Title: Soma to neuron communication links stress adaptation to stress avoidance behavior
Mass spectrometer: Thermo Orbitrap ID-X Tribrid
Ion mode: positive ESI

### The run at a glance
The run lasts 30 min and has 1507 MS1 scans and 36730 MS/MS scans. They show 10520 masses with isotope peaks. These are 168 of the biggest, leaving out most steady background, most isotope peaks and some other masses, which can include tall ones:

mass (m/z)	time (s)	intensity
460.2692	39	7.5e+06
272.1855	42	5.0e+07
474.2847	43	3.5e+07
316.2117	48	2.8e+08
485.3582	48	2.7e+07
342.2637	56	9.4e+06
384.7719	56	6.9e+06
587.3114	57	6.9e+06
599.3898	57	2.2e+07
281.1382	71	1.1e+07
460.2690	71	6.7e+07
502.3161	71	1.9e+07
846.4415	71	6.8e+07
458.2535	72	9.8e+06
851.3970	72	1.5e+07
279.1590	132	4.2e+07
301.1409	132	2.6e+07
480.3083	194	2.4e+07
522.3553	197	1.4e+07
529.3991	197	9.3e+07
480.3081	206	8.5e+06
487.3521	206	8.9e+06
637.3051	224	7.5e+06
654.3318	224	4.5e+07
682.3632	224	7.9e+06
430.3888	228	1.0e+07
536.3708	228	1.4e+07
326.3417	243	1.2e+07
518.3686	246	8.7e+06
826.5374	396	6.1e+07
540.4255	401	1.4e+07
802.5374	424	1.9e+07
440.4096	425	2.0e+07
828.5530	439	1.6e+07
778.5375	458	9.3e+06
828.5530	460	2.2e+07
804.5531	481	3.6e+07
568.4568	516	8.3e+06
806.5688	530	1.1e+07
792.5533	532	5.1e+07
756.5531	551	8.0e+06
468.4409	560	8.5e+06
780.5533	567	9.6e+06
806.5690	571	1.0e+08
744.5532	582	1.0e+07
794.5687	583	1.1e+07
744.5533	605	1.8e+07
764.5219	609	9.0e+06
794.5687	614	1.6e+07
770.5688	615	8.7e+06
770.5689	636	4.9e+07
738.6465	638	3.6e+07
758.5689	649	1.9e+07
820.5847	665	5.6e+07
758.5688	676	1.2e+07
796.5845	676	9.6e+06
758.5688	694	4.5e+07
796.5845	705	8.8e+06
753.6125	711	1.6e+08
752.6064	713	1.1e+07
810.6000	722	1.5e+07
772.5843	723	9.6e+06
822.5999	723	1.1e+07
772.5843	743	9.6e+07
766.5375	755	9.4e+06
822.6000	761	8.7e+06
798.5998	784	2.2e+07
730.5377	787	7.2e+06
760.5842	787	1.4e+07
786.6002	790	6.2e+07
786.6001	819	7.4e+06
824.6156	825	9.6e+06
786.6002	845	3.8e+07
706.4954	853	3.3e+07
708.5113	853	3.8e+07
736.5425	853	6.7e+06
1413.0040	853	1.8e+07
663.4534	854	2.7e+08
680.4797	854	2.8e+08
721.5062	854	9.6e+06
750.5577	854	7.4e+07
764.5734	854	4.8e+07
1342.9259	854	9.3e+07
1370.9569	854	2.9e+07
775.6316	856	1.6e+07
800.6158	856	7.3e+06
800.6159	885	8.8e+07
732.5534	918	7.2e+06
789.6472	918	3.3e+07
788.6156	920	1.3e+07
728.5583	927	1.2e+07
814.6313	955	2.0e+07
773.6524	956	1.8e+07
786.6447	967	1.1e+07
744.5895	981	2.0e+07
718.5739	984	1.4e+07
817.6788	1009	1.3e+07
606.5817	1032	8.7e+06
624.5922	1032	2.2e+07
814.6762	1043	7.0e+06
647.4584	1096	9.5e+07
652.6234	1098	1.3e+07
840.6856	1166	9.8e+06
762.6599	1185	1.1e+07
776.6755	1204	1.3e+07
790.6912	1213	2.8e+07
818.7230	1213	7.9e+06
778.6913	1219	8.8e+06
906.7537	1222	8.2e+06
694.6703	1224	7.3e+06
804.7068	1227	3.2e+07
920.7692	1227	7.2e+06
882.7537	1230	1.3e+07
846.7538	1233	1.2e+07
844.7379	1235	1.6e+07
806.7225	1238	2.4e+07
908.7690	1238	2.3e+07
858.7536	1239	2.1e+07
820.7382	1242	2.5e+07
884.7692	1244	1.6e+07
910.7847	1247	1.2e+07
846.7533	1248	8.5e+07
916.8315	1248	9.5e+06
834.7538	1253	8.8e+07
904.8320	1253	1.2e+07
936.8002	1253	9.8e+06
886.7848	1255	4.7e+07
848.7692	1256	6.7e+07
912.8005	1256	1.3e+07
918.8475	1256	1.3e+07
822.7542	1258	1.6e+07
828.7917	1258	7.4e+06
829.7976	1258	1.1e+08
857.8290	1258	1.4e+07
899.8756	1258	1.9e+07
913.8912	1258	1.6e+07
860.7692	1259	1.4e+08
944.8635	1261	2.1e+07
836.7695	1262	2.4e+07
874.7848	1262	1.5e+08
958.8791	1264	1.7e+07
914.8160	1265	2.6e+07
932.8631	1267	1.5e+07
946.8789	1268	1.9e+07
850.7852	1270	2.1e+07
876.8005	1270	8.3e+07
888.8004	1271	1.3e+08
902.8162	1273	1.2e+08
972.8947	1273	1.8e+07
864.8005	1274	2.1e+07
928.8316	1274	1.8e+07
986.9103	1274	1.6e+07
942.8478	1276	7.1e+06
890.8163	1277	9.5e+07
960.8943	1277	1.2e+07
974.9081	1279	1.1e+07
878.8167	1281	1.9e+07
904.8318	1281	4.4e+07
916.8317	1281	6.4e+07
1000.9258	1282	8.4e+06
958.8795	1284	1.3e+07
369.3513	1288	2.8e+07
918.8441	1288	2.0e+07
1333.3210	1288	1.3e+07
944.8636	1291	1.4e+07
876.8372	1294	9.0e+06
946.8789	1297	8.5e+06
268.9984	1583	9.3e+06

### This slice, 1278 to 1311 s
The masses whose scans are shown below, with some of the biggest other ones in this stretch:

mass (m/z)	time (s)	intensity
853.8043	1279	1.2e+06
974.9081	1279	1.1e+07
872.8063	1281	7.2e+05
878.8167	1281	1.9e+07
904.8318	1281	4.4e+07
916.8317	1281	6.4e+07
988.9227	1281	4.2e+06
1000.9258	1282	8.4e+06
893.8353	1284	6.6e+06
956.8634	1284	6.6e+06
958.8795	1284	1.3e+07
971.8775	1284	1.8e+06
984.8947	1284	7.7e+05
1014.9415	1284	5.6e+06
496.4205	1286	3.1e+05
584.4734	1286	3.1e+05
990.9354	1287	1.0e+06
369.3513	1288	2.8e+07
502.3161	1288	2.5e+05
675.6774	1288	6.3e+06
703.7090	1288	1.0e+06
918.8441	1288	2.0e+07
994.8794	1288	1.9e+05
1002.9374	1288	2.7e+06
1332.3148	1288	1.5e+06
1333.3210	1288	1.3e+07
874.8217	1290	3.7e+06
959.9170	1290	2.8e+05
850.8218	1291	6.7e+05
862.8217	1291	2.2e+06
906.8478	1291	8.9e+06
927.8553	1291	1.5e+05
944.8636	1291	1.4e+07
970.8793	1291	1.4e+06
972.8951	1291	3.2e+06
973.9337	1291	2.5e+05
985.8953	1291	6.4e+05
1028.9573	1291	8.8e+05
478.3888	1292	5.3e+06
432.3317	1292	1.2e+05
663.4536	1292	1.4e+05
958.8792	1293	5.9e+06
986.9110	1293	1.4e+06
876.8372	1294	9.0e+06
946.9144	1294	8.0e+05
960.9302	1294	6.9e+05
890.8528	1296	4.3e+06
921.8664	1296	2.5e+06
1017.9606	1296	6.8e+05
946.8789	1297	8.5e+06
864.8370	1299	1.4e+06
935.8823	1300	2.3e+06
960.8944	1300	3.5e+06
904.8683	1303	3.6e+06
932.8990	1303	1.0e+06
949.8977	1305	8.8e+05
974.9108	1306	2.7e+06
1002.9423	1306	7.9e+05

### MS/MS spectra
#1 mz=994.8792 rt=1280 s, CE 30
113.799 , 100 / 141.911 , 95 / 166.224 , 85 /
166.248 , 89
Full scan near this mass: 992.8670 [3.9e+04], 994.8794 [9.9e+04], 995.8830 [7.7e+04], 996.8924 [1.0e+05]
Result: Ion formula probably C64H116NO6+. This scan alone may not settle the call. Much of the strong signal is not assigned to this ion.

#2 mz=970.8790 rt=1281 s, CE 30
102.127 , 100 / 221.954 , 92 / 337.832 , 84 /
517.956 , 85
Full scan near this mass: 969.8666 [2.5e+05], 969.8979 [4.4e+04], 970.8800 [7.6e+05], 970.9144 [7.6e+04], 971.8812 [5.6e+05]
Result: Ion formula probably C62H116NO6+. Much of the strong signal is not assigned to this ion.

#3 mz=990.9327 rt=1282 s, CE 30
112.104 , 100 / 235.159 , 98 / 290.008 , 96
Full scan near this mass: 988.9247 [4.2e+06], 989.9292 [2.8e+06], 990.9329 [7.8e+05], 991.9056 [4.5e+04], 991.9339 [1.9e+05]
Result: Ion formula probably C63H122NO6+. The selected precursor is its M+2 isotope peak.

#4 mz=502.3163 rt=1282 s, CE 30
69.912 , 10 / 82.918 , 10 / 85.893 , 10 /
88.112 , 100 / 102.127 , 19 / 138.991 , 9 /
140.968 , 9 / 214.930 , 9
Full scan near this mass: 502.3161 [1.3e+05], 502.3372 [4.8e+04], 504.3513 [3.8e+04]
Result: By mass alone: 102.127 C6H16N+, 88.112 C5H14N+. Formula candidates: C29H44NO6+, score 0.31.

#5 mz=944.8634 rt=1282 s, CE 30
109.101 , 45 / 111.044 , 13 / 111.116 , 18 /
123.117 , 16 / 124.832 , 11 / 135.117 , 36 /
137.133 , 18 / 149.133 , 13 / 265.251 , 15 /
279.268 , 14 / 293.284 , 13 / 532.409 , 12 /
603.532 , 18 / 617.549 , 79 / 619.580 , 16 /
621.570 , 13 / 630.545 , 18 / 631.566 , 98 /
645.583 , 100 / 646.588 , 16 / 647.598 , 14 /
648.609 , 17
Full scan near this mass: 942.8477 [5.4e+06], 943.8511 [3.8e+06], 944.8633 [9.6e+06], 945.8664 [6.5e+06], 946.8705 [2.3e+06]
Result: triacylglycerol; TG 57:3; C60H110O6; [M+NH4]+.
Assigned peaks: 109.101 C8H13+; 111.044 C6H7O2+; 111.116 C8H15+; 123.117 C9H15+; 135.117 C10H15+; 137.133 C10H17+; 149.133 C11H17+; 265.251 C18H33O+; 279.268 C19H35O+; 293.284 C20H37O+; 617.549 C40H73O4+; 630.545 C40H72NO4+; 631.566 C41H75O4+; 647.598 C42H79O4+

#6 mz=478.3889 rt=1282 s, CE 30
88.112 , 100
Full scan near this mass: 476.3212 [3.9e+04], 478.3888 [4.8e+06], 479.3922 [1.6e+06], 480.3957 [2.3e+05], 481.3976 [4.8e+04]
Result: Composition C29H52NO4+; not identified further. Class: Steroids and steroid derivatives. This scan alone may not settle the call.
Assigned peaks: 88.112 C5H14N+

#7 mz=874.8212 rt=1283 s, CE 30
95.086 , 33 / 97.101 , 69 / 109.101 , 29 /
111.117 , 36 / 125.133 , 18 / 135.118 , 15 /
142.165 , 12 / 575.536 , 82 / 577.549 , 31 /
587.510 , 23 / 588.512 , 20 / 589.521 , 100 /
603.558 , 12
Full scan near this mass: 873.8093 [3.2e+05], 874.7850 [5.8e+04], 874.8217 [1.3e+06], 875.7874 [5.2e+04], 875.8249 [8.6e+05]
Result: Ion formula probably C56H108NO5+. This scan alone may not settle the call.

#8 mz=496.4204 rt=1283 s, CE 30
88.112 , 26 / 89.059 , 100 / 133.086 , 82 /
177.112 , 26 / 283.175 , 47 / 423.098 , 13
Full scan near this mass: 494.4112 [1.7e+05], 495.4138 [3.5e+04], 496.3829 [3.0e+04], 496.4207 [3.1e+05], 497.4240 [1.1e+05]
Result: Composition C26H58NO7+; not identified further. Class: Organooxygen compounds.
Assigned peaks: 283.175 C12H27O7+

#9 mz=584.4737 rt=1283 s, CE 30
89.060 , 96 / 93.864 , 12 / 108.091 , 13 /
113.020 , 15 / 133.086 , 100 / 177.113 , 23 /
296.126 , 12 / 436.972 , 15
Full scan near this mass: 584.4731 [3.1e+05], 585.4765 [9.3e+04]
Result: Tentatively CCCCCCCCCCCCCCOCCOCCOCCOCCOCCOCCOCCOCCO or a related isomer (C30H62O9, [M+NH4]+).
Assigned peaks: 89.060 C4H9O2+; 133.086 C6H13O3+; 177.113 C8H17O4+

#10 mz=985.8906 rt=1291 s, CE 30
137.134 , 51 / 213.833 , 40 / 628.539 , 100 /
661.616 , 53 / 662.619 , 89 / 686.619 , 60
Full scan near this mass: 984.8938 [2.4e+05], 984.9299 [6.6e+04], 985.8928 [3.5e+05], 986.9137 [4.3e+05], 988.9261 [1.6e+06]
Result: Composition C62H117N2O6+; not identified further. This ion alone may not settle the call.
Assigned peaks: 686.619 C45H82O4+•

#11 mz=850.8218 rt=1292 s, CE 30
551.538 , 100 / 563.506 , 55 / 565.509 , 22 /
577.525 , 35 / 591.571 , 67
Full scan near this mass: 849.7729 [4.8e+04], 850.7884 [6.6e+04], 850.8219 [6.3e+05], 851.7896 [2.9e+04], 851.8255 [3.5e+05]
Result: Likely formula C54H104O5 ([M+NH4]+, ion C54H108NO5+).
Assigned peaks: 551.538 C36H71O3+; 591.571 C39H75O3+

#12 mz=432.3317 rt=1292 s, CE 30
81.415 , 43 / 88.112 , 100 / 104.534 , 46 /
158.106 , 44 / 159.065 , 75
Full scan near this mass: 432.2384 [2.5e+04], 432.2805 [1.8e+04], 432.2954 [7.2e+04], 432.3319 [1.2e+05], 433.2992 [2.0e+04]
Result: Ion formula probably C23H46NO6+. This scan alone may not settle the call.
Assigned peaks: 159.065 C7H11O4+

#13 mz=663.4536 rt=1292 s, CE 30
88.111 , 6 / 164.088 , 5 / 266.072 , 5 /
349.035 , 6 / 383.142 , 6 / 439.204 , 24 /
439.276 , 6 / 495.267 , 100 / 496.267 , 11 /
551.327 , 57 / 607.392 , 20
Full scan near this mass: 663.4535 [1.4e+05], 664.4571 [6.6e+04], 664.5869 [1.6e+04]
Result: Putatively Tris(2,4-di-tert-butylphenyl)phosphate (C42H63O4P, [M+H]+): CC(C)(C)c1ccc(OP(=O)(Oc2ccc(C(C)(C)C)cc2C(C)(C)C)Oc2ccc(C(C)(C)C)cc2C(C)(C)C)c(C(C)(C)C)c1. Class: Organic acids and derivatives / Organic phosphoric acids and derivatives.
Assigned peaks: 551.327 C34H48O4P+

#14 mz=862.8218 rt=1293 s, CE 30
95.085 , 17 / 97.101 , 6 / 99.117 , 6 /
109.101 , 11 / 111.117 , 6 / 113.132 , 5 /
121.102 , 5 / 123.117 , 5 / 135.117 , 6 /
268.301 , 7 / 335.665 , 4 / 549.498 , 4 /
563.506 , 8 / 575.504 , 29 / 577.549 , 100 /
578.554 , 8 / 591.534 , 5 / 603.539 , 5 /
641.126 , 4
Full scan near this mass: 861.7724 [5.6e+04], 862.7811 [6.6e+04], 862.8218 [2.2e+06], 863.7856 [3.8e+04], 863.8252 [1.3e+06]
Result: Ion formula probably C55H108NO5+. Much of the strong signal is not assigned to this ion.

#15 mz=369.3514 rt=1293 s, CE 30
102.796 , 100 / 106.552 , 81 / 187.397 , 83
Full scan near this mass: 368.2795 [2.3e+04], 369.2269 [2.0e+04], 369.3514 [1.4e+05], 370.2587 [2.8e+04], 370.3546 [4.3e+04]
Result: Composition C27H45+; not identified further. This scan alone may not settle the call. Much of the strong signal is not assigned to this ion.

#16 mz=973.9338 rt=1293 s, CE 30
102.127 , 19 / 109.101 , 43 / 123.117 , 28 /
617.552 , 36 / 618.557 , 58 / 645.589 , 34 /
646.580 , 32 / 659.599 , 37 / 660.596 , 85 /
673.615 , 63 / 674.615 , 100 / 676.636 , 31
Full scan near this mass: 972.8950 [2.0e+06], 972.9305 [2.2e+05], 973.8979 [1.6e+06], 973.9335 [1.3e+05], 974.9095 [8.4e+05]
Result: By mass alone: 123.117 C9H15+, 109.101 C8H13+. The spectrum may be mixed.

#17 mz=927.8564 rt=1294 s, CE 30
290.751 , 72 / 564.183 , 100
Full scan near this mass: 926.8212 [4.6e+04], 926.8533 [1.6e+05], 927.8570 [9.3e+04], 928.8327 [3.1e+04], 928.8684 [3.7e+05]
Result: Ion formula probably C60H112NO5+. The selected precursor is its M+1 isotope peak.

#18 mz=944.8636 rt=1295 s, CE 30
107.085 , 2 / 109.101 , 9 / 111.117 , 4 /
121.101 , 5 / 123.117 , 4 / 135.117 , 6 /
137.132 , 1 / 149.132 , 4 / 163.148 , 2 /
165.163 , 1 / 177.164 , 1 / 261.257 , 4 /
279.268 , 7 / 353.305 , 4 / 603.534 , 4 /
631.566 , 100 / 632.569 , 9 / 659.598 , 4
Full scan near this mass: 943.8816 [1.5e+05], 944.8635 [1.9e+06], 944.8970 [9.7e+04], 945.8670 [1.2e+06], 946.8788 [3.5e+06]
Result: Lipid: TG 57:3 (C60H110O6, [M+NH4]+).
Assigned peaks: 109.101 C8H13+; 121.101 C9H13+; 123.117 C9H15+; 135.117 C10H15+; 279.268 C19H35O+; 631.566 C41H75O4+

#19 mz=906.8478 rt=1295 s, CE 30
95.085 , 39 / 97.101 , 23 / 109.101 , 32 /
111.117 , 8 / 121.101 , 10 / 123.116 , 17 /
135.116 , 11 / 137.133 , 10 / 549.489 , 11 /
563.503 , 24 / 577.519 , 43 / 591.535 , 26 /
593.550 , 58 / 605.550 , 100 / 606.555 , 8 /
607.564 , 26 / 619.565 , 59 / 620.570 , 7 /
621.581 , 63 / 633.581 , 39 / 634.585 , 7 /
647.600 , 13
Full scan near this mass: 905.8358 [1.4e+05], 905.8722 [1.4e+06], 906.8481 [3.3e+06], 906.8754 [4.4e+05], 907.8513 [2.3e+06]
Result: Level 3: TG 54:1 | C57H108O6 | [M+NH4]+.
Assigned peaks: 95.085 C7H11+; 97.101 C7H13+; 109.101 C8H13+; 111.117 C8H15+; 121.101 C9H13+; 123.116 C9H15+; 135.116 C10H15+; 137.133 C10H17+; 563.503 C36H67O4+; 577.519 C37H69O4+; 591.535 C38H71O4+; 593.550 C38H73O4+; 605.550 C39H73O4+; 607.564 C39H75O4+; 619.565 C40H75O4+; 621.581 C40H77O4+; 633.581 C41H77O4+

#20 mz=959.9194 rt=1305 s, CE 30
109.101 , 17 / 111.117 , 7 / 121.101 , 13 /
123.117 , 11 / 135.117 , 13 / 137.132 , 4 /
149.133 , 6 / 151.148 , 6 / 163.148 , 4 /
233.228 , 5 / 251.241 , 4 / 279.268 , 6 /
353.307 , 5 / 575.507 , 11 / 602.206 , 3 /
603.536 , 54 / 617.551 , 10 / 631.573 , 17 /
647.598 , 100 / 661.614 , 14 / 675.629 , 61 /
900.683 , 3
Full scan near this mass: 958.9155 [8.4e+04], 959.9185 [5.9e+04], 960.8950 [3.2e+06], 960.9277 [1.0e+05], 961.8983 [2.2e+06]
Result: By mass alone: 135.117 C10H15+, 123.117 C9H15+, 121.101 C9H13+, 111.117 C8H15+, 109.101 C8H13+.

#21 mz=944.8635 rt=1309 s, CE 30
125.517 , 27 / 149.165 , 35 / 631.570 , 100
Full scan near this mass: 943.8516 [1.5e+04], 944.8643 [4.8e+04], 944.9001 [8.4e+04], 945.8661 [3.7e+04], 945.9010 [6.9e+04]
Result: Composition C60H114NO6+; not identified further. This scan alone may not settle the call. The spectrum may be mixed.

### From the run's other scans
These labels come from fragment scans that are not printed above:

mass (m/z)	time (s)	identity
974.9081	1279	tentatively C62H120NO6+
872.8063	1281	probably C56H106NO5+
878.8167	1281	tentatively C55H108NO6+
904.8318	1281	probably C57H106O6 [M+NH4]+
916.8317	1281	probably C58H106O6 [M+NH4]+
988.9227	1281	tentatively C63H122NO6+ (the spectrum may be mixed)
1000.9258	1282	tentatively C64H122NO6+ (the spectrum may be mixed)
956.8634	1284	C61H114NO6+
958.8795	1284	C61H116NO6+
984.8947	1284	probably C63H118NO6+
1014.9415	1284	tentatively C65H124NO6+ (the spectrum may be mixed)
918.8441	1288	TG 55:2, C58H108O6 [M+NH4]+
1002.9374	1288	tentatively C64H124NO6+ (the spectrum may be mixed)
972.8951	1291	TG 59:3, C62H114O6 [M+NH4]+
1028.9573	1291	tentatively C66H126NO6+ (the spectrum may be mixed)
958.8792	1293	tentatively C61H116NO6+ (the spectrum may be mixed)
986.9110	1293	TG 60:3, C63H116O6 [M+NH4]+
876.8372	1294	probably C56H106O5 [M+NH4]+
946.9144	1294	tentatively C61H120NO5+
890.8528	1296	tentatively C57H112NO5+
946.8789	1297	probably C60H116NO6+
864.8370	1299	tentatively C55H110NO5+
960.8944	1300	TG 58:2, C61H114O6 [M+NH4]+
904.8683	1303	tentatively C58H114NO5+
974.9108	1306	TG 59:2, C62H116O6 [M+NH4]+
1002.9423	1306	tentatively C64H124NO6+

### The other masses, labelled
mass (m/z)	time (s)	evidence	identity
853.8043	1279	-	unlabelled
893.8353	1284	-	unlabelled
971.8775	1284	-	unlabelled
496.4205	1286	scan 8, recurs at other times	C26H58NO7+ (perhaps background, or a peak's tail)
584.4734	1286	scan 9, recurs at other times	tentatively CCCCCCCCCCCCCCOCCOCCOCCOCCOCCOCCOCCOCCO or an isomer, C30H62O9 [M+NH4]+, usually a lab contaminant (perhaps background, or a peak's tail)
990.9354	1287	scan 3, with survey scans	probably an isotope peak of 988.9227
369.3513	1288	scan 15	probably C27H45+ (the spectrum may be mixed)
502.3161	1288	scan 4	unlabelled
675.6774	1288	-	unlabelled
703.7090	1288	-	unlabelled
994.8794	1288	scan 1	tentatively C64H116NO6+ (the spectrum may be mixed)
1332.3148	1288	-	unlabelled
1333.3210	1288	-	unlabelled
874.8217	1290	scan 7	tentatively C56H108NO5+
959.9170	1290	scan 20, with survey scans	probably an isotope peak of 958.9142
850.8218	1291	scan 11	probably C54H104O5 [M+NH4]+
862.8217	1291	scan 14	tentatively C55H108NO5+ (the spectrum may be mixed)
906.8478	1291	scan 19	TG 54:1, C57H108O6 [M+NH4]+
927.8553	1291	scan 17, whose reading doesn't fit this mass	unlabelled
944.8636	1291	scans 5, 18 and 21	TG 57:3, C60H110O6 [M+NH4]+
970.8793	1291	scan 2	tentatively C62H116NO6+ (the spectrum may be mixed)
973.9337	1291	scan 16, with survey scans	probably an isotope peak of 972.9304
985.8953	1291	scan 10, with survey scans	probably an isotope peak of 984.8947, and not the ion that its scan alone suggests
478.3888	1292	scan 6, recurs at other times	probably C29H52NO4+ (perhaps background, or a peak's tail)
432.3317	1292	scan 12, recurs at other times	tentatively C23H46NO6+ (perhaps background, or a peak's tail)
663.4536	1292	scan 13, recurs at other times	putatively Tris(2,4-di-tert-butylphenyl)phosphate, C42H63O4P [M+H]+, usually a lab contaminant (perhaps background, or a peak's tail)
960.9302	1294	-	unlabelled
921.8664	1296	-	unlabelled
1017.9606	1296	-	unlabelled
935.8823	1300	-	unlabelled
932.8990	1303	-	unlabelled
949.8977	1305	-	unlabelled